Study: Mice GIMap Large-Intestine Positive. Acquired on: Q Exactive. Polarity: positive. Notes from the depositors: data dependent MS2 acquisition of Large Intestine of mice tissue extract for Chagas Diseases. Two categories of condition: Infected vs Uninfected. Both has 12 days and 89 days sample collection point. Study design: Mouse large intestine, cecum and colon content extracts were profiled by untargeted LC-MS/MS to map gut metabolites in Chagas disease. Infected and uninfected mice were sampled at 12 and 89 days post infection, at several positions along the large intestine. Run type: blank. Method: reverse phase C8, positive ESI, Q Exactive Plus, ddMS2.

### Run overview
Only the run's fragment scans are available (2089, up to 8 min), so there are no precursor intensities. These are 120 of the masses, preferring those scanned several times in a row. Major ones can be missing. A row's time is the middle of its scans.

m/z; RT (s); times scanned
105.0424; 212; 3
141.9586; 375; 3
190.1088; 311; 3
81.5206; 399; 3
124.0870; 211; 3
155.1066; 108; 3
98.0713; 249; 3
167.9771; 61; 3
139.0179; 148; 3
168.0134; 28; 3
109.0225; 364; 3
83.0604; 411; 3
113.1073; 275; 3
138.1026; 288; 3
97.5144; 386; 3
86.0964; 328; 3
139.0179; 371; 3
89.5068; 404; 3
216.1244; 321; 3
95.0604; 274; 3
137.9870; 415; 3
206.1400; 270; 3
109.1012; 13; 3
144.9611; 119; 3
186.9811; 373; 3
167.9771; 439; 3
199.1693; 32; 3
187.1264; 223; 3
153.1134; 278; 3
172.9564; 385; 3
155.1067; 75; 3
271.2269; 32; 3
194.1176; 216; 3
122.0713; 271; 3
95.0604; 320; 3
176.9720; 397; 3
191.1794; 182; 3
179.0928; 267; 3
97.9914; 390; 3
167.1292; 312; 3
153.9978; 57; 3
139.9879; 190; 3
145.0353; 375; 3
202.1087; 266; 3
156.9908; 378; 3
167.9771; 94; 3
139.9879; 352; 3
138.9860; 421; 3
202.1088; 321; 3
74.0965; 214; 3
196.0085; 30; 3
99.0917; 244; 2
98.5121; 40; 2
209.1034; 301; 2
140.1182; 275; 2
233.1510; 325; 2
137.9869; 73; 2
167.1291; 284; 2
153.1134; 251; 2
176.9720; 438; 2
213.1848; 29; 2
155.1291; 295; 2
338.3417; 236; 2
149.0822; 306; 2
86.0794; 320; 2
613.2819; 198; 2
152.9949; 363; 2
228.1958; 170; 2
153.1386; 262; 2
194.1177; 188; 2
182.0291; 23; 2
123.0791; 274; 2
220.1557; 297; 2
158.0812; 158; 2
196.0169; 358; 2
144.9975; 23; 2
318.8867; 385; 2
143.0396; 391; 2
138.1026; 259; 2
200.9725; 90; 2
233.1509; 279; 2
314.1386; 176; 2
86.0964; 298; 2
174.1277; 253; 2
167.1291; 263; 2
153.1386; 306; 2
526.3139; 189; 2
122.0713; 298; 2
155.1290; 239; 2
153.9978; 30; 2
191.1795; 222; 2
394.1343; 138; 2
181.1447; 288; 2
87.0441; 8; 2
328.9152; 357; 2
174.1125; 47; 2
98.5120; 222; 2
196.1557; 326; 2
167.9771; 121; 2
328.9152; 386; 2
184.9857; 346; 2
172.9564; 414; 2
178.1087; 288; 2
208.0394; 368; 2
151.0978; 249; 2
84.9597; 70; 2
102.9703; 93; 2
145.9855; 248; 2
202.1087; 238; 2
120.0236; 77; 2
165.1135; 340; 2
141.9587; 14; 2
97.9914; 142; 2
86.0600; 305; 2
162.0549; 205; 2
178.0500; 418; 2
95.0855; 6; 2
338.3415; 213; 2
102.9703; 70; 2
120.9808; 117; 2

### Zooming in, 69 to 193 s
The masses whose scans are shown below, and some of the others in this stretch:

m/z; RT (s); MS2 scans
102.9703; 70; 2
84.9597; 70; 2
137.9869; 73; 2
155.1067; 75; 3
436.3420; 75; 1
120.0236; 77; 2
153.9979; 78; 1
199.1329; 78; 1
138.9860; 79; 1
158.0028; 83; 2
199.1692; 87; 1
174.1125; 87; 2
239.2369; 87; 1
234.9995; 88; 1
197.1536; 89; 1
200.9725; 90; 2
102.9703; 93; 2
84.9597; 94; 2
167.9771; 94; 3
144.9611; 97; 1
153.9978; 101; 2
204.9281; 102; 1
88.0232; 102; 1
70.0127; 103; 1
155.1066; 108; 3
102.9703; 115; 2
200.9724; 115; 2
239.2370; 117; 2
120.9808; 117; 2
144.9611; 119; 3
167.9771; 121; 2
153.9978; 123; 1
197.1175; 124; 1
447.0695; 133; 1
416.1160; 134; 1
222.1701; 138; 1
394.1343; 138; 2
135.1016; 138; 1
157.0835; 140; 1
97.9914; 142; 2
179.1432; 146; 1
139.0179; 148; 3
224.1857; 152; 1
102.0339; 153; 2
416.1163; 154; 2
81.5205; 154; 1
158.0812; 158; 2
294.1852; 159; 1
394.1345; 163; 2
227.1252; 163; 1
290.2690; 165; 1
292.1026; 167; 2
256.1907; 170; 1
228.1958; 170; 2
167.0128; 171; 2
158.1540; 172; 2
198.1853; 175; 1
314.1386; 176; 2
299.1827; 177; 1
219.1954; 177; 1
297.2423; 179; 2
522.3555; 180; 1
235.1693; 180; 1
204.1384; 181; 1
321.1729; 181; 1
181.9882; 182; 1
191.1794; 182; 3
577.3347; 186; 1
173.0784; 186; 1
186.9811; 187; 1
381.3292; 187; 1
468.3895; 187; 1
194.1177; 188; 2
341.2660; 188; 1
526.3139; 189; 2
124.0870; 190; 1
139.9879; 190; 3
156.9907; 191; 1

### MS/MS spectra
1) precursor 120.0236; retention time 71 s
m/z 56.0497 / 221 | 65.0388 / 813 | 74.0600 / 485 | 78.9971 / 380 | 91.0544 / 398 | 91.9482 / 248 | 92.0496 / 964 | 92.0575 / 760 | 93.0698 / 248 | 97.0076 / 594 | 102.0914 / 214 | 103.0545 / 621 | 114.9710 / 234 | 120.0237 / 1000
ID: Unknown.

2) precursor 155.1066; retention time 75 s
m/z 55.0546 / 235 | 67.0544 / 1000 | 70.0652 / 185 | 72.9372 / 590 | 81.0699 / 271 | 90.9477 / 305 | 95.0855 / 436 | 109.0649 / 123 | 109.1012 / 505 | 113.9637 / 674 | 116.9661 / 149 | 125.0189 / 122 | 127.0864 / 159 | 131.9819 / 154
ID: Losses from the precursor: CH2O2 to 109.1012, C2H6O to 109.0649, C2H4O2 to 95.0855. Small ions: 127.0864 C6H11N2O+, 109.1012 C8H13+, 109.0649 C7H9O+, 95.0855 C7H11+, 81.0699 C6H9+, 67.0544 C5H7+, 55.0546 C4H7+.

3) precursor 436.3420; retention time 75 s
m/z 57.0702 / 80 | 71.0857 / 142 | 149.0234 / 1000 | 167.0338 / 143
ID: Likely formula C26H42O4 ([M+NH4]+, ion C26H46NO4+). Likely class: Benzene and substituted derivatives.
Possible structures for C26H42O4 [M+NH4]+ (probability): Dinonyl phthalate, CCCCCCCCCOC(=O)c1ccccc1C(=O)OCCCCCCCCC, p=11% | Octyl decyl phthalate, CCCCCCCCCCOC(=O)c1ccccc1C(=O)OCCCCCCCC, p=5% | 1-O-heptyl 2-O-undecyl benzene-1,2-dicarboxylate, CCCCCCCCCCCOC(=O)c1ccccc1C(=O)OCCCCCCC, p=4% | bis(2-ethylheptyl) benzene-1,2-dicarboxylate, CCCCCC(CC)COC(=O)c1ccccc1C(=O)OCC(CC)CCCCC, p=3% | other, p=77%
Peak formulas, by exact mass: 57.0702 C4H9+ | 71.0857 C5H11+ | 149.0234 C8H5O3+ | 167.0338 C8H7O4+

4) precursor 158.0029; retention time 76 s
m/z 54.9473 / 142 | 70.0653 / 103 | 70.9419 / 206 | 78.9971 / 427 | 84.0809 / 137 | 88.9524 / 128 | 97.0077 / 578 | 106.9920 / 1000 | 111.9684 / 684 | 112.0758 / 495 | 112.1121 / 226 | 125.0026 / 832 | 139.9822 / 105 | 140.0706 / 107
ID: No annotation.

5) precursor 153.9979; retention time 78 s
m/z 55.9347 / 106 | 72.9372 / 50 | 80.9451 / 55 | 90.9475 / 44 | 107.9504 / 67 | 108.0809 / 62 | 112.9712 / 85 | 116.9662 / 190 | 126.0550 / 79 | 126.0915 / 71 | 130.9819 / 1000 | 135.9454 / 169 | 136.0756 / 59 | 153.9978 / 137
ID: Likely inorganic or metal-containing ion. This scan alone may not settle the call.

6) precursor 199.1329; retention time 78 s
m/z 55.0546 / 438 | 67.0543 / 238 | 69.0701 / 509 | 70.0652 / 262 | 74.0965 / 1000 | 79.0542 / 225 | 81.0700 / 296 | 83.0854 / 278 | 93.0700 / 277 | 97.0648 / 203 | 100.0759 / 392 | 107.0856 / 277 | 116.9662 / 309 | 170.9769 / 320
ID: Small ions: 107.0856 C8H11+, 97.0648 C6H9O+, 93.0700 C7H9+, 83.0854 C6H11+, 81.0700 C6H9+, 79.0542 C6H7+, 74.0965 C4H12N+, 69.0701 C5H9+, 67.0543 C5H7+, 55.0546 C4H7+.

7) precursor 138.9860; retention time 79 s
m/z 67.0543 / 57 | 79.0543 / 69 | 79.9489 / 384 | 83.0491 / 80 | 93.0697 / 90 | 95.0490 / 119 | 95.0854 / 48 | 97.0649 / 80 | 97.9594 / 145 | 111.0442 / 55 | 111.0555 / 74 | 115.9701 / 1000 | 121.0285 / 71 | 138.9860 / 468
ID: No confident match or formula.

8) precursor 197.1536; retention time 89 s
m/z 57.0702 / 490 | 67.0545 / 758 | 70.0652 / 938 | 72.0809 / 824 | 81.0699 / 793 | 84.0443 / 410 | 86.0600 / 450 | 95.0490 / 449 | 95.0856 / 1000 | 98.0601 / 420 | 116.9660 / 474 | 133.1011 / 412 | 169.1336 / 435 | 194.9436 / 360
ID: Small ions: 169.1336 C9H17N2O+, 95.0856 C7H11+, 95.0490 C6H7O+, 81.0699 C6H9+, 67.0545 C5H7+, 57.0702 C4H9+.

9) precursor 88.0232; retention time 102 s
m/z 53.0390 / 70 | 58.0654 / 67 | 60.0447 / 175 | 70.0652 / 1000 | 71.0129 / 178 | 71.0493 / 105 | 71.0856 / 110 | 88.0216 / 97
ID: Unassigned.

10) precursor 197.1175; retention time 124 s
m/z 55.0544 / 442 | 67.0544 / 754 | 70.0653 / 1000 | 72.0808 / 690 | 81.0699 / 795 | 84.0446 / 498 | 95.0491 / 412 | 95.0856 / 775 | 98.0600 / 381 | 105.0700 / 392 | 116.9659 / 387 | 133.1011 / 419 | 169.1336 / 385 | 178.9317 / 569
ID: Losses from the precursor: CH2O2 + H2O to 133.1011. Small ions: 133.1011 C10H13+, 105.0700 C8H9+, 95.0856 C7H11+, 95.0491 C6H7O+, 81.0699 C6H9+, 72.0808 C4H10N+, 67.0544 C5H7+, 55.0544 C4H7+.

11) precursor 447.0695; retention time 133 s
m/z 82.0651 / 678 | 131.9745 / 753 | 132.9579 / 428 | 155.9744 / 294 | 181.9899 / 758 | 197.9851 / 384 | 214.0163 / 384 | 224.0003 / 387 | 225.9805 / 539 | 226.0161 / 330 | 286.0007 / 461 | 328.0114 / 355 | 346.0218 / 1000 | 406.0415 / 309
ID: Small ions: 82.0651 C5H8N+.

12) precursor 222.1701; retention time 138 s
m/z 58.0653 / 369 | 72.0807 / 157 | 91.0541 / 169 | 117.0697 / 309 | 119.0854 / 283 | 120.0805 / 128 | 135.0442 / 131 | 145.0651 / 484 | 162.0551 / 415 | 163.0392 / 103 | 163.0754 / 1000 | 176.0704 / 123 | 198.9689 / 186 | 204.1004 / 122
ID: Small ions: 72.0807 C4H10N+, 58.0653 C3H8N+.

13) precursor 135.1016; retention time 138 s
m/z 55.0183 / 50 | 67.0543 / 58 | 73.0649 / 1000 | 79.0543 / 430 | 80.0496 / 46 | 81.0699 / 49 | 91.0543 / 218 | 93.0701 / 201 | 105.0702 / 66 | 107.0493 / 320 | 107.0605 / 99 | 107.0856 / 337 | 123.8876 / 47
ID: Small ions: 73.0649 C4H9O+.

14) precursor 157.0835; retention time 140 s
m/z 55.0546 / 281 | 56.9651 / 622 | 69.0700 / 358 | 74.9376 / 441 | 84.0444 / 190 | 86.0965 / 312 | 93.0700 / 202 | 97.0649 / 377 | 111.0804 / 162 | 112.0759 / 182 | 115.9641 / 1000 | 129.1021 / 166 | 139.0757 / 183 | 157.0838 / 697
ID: Small ions: 112.0759 C6H10NO+, 84.0444 C4H6NO+. Commonly read as 84.0444 (glutamate or glutamine fragment), though other structures fit.

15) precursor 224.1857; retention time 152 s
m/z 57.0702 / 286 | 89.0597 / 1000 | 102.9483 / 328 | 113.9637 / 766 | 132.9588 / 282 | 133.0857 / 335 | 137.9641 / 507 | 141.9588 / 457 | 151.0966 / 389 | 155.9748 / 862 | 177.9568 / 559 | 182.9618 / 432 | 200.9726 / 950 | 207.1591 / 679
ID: The ion is C10H26NO4+. This scan alone may not settle the call. Much of the strong signal is not assigned to this ion.

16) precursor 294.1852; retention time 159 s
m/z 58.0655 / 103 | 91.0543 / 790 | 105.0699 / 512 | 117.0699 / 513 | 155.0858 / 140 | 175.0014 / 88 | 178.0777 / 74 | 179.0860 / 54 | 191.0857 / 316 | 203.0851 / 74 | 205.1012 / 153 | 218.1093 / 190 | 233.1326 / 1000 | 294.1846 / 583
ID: Likely Amitriptylinoxide, C[N+](C)([O-])CCC=C1c2ccccc2CCc2ccccc21 (C20H23NO, [M+H]+). Likely class: Dibenzocycloheptenes.
Possible structures for C20H23NO [M+H]+ (probability): Amitriptylinoxide, C[N+](C)([O-])CCC=C1c2ccccc2CCc2ccccc21, p=81% | other, p=19%
Peak formulas, by exact mass: 58.0655 C3H8N+ dimethyliminium | 91.0543 C7H7+ benzyl/tropylium | 105.0699 C8H9+ (C12H15NO lost) | 117.0699 C9H9+ (C11H15NO lost) | 155.0858 C12H11+ (C8H13NO lost) | 179.0860 C14H11+ (C6H13NO lost) | 191.0857 C15H11+ (C5H13NO lost) | 205.1012 C16H13+ from *C=C1c2ccccc2CCc2ccccc21 | 218.1093 C17H14+• | 233.1326 C18H17+ from *CCC=C1c2ccccc2CCc2ccccc21 | 294.1846 C20H24NO+ precursor

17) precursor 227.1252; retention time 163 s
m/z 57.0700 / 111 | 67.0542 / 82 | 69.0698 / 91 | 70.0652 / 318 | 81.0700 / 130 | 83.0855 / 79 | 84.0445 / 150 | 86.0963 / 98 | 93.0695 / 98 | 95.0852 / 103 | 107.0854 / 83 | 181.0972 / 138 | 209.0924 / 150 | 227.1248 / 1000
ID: [2M+H]+ of C4H7N3O; best candidate, uncertain: Creatinine, CN1CC(=O)NC1=N. This ion alone may not settle the call.
Peak formulas, by exact mass: 57.0700 C4H9+ (C4H6N6O2 lost) | 70.0652 C4H8N+ (C4H7N5O2 lost) | 84.0445 C4H6NO+ (C4H9N5O lost) | 86.0963 C5H12N+ (C3H3N5O2 lost) | 227.1248 C8H15N6O2+ precursor

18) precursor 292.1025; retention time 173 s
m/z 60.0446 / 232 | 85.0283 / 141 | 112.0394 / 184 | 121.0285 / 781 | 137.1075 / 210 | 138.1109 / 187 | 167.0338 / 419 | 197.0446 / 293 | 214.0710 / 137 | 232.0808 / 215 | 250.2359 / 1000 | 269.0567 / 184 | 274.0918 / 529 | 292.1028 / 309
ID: The ion is C11H18NO8+.
Peak formulas, by exact mass: 60.0446 C2H6NO+ | 85.0283 C4H5O2+ | 112.0394 C5H6NO2+ (C6H12O6 lost) | 121.0285 C7H5O2+ | 167.0338 C8H7O4+ | 197.0446 C9H9O5+ | 214.0710 C9H12NO5+ (C2H6O3 lost) | 232.0808 C9H14NO6+ (C2H4O2 lost) | 274.0918 C11H16NO7+ (H2O lost) | 292.1028 C11H18NO8+ precursor

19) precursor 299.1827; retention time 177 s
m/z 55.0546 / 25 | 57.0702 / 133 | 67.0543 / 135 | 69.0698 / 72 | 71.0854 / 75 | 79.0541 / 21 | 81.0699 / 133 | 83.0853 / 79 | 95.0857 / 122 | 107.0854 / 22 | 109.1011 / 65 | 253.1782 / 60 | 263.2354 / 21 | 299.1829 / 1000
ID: Likely formula C14H28O5 ([M+Na]+, ion C14H28NaO5+). This ion alone may not settle the call.
Peak formulas, by exact mass: 55.0546 C4H7+ | 57.0702 C4H9+ | 67.0543 C5H7+ | 69.0698 C5H9+ | 71.0854 C5H11+ | 79.0541 C6H7+ | 81.0699 C6H9+ | 83.0853 C6H11+ | 95.0857 C7H11+ | 107.0854 C8H11+ | 109.1011 C8H13+ | 253.1782 C13H26NaO3+ (CH2O2 lost) | 299.1829 C14H28NaO5+ precursor

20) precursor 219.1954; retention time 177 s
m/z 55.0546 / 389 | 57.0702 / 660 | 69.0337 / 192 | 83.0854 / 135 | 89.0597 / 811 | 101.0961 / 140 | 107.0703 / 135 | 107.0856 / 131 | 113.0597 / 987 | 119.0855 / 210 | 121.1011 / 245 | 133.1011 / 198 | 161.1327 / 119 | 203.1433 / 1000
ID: Likely formula C12H26O3 ([M+H]+, ion C12H27O3+). Likely class: Organooxygen compounds.
Possible structures for C12H26O3 [M+H]+ (probability): 1-[2-(2-butoxyethoxy)ethoxy]butane, CCCCOCCOCCOCCCC, p=33% | other, p=67%
Peak formulas, by exact mass: 55.0546 C4H7+ | 57.0702 C4H9+ (C8H18O3 lost) | 69.0337 C4H5O+ | 83.0854 C6H11+ | 101.0961 C6H13O+ (C6H14O2 lost) | 107.0703 C4H11O3+ (C8H16 lost) | 107.0856 C8H11+ | 121.1011 C9H13+

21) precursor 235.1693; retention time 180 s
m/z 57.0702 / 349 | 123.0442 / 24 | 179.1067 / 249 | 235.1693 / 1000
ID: Likely 3,5-Ditert-butyl-4-hydroxybenzaldehyde, CC(C)(C)c1cc(C=O)cc(C(C)(C)C)c1O (C15H22O2, [M+H]+).
Possible structures for C15H22O2 [M+H]+ (probability): 3,5-Ditert-butyl-4-hydroxybenzaldehyde, CC(C)(C)c1cc(C=O)cc(C(C)(C)C)c1O, p=75% | 3,5-Di-tert-butylsalicylaldehyde, CC(C)(C)c1cc(C=O)c(O)c(C(C)(C)C)c1, p=6% | other, p=19%
Peak formulas, by exact mass: 57.0702 C4H9+ from *C(C)(C)C | 123.0442 C7H7O2+ (C8H16 lost) | 179.1067 C11H15O2+ from *c1cc(C=O)cc(C(C)(C)C)c1O | 235.1693 C15H23O2+ precursor

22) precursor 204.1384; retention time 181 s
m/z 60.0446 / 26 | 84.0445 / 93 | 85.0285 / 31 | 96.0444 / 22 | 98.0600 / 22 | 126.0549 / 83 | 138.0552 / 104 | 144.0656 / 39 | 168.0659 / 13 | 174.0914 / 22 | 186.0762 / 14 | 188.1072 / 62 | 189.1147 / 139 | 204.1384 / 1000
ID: Ion formula probably C13H18NO+.
Peak formulas, by exact mass: 60.0446 C2H6NO+ (C11H12 lost) | 84.0445 C4H6NO+ (C9H12 lost) | 96.0444 C5H6NO+ (C8H12 lost) | 98.0600 C5H8NO+ (C8H10 lost) | 174.0914 C11H12NO+ (C2H6 lost) | 188.1072 C12H14NO+ (CH4 lost) | 189.1147 C12H15NO+• | 204.1384 C13H18NO+ precursor

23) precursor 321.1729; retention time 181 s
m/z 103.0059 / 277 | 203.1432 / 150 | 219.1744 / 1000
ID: Ranked ion formulas (unconfirmed): C18H26ClN2O+, score 0.64; C17H26N2O2P+, score 0.09. Top candidate: [M+H]+ of C18H25ClN2O. Under C18H26ClN2O+: fragment formulas: 219.1744 C15H23O+, 203.1432 C14H19O+, 103.0059 C3H4ClN2+.

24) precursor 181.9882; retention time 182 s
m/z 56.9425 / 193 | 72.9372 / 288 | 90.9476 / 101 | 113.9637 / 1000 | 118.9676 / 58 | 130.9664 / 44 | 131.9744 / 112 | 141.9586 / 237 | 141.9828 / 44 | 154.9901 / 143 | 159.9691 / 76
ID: Likely inorganic or metal-containing ion.

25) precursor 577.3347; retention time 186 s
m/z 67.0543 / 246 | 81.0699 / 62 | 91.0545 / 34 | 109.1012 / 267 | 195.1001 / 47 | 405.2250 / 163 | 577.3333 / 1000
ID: Small ions: 109.1012 C8H13+, 91.0545 C7H7+, 81.0699 C6H9+, 67.0543 C5H7+.

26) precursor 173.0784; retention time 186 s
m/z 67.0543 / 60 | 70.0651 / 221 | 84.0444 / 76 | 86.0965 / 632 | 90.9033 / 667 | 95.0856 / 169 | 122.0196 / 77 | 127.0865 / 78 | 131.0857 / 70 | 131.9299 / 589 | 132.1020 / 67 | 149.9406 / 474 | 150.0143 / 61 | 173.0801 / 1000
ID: Small ions: 127.0865 C6H11N2O+, 70.0651 C4H8N+. Commonly read as 70.0651 (proline immonium), though other structures fit.

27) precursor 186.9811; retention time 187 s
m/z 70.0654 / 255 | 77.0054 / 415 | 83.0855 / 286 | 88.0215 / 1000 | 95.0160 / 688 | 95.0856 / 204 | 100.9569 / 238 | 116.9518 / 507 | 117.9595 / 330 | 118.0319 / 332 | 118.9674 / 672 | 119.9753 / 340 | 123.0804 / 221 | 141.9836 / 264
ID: Unknown.

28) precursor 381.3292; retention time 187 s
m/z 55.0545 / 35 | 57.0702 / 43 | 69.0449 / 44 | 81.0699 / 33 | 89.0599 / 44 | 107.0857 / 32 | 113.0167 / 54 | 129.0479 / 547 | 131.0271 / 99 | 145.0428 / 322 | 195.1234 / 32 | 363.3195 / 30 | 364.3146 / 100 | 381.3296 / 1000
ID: Small ions: 107.0857 C8H11+, 89.0599 C4H9O2+, 81.0699 C6H9+, 69.0449 C3H5N2+, 57.0702 C4H9+, 55.0545 C4H7+.

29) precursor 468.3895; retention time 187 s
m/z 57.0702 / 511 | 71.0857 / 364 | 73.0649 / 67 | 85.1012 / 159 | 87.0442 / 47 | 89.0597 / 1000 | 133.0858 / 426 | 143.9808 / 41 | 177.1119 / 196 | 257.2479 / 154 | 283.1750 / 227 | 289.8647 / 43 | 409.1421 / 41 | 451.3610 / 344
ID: [M+NH4]+ of C24H50O7; a weak lead is Hexaethylene glycol monododecyl ether, CCCCCCCCCCCCOCCOCCOCCOCCOCCOCCO or something close to it.
Peak formulas, by exact mass: 57.0702 C4H9+ | 71.0857 C5H11+ | 73.0649 C4H9O+ | 85.1012 C6H13+ | 87.0442 C4H7O2+ | 257.2479 C16H33O2+ | 283.1750 C12H27O7+ (C12H27N lost)

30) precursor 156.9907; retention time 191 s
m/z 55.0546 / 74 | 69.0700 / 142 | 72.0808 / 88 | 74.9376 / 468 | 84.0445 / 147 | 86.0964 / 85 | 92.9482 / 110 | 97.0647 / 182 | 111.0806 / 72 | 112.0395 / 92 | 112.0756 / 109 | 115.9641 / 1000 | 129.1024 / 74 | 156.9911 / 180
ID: Likely inorganic or metal-containing ion.

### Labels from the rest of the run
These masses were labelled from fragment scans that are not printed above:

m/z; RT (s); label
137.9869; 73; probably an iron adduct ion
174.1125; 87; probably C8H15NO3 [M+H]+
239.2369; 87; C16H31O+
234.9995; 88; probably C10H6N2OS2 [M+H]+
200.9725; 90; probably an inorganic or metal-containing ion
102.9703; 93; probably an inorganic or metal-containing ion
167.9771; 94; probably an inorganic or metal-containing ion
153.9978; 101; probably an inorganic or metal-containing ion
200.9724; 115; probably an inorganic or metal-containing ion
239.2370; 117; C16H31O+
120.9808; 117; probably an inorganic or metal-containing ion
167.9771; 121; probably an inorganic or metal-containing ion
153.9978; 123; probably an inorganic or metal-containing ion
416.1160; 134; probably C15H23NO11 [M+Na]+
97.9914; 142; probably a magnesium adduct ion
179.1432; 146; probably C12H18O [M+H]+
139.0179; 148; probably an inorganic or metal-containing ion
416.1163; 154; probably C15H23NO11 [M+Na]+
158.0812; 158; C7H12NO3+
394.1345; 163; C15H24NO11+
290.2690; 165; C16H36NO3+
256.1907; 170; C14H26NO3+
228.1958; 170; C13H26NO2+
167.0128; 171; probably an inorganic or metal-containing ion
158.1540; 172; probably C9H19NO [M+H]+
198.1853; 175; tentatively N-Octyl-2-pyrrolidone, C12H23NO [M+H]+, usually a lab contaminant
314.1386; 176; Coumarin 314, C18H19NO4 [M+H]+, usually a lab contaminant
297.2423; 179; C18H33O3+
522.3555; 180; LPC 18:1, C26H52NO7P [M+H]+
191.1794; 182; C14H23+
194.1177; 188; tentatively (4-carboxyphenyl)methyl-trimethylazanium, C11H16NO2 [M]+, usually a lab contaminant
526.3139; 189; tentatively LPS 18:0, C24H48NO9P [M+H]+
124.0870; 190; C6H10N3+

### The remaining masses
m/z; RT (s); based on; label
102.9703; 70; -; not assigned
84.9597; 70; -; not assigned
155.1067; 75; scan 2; not assigned
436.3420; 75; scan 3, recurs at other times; probably C26H42O4 [M+NH4]+ (perhaps background, or a peak's tail)
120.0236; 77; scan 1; not assigned
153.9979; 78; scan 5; probably an inorganic or metal-containing ion
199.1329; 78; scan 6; not assigned
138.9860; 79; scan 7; not assigned
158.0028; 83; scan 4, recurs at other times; not assigned (perhaps background, or a peak's tail)
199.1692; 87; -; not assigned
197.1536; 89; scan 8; not assigned
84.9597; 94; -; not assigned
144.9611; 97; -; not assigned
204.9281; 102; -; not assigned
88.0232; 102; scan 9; not assigned
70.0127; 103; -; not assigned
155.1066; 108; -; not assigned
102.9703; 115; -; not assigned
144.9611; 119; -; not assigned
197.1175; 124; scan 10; not assigned
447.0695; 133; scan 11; not assigned
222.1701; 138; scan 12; not assigned
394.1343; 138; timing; probably [M+H]+ of the molecule that gives 416.1160 (C15H23NO11)
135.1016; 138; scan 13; not assigned
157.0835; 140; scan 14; not assigned
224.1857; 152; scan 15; probably C10H26NO4+ (the spectrum may be mixed)
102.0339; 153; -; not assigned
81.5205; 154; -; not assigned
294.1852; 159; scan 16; likely Amitriptylinoxide, C20H23NO [M+H]+
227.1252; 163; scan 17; tentatively Creatinine, C4H7N3O [2M+H]+
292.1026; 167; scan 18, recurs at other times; C11H18NO8+ (perhaps background, or a peak's tail)
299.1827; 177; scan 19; probably C14H28O5 [M+Na]+
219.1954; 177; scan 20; probably C12H26O3 [M+H]+
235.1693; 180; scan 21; likely 3,5-Ditert-butyl-4-hydroxybenzaldehyde, C15H22O2 [M+H]+, usually a lab contaminant
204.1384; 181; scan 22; tentatively C13H18NO+
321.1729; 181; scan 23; not assigned
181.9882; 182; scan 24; probably an inorganic or metal-containing ion
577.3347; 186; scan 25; not assigned
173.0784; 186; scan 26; not assigned
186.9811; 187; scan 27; not assigned
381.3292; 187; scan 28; not assigned
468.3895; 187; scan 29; tentatively Hexaethylene glycol monododecyl ether or an isomer, C24H50O7 [M+NH4]+, usually a lab contaminant
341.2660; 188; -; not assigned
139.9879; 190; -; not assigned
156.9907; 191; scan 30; probably an inorganic or metal-containing ion

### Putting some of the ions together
- At 134 s, 2 masses probably come from one molecule, C15H23NO11: 416.1160 [M+Na]+ and 394.1343 [M+H]+.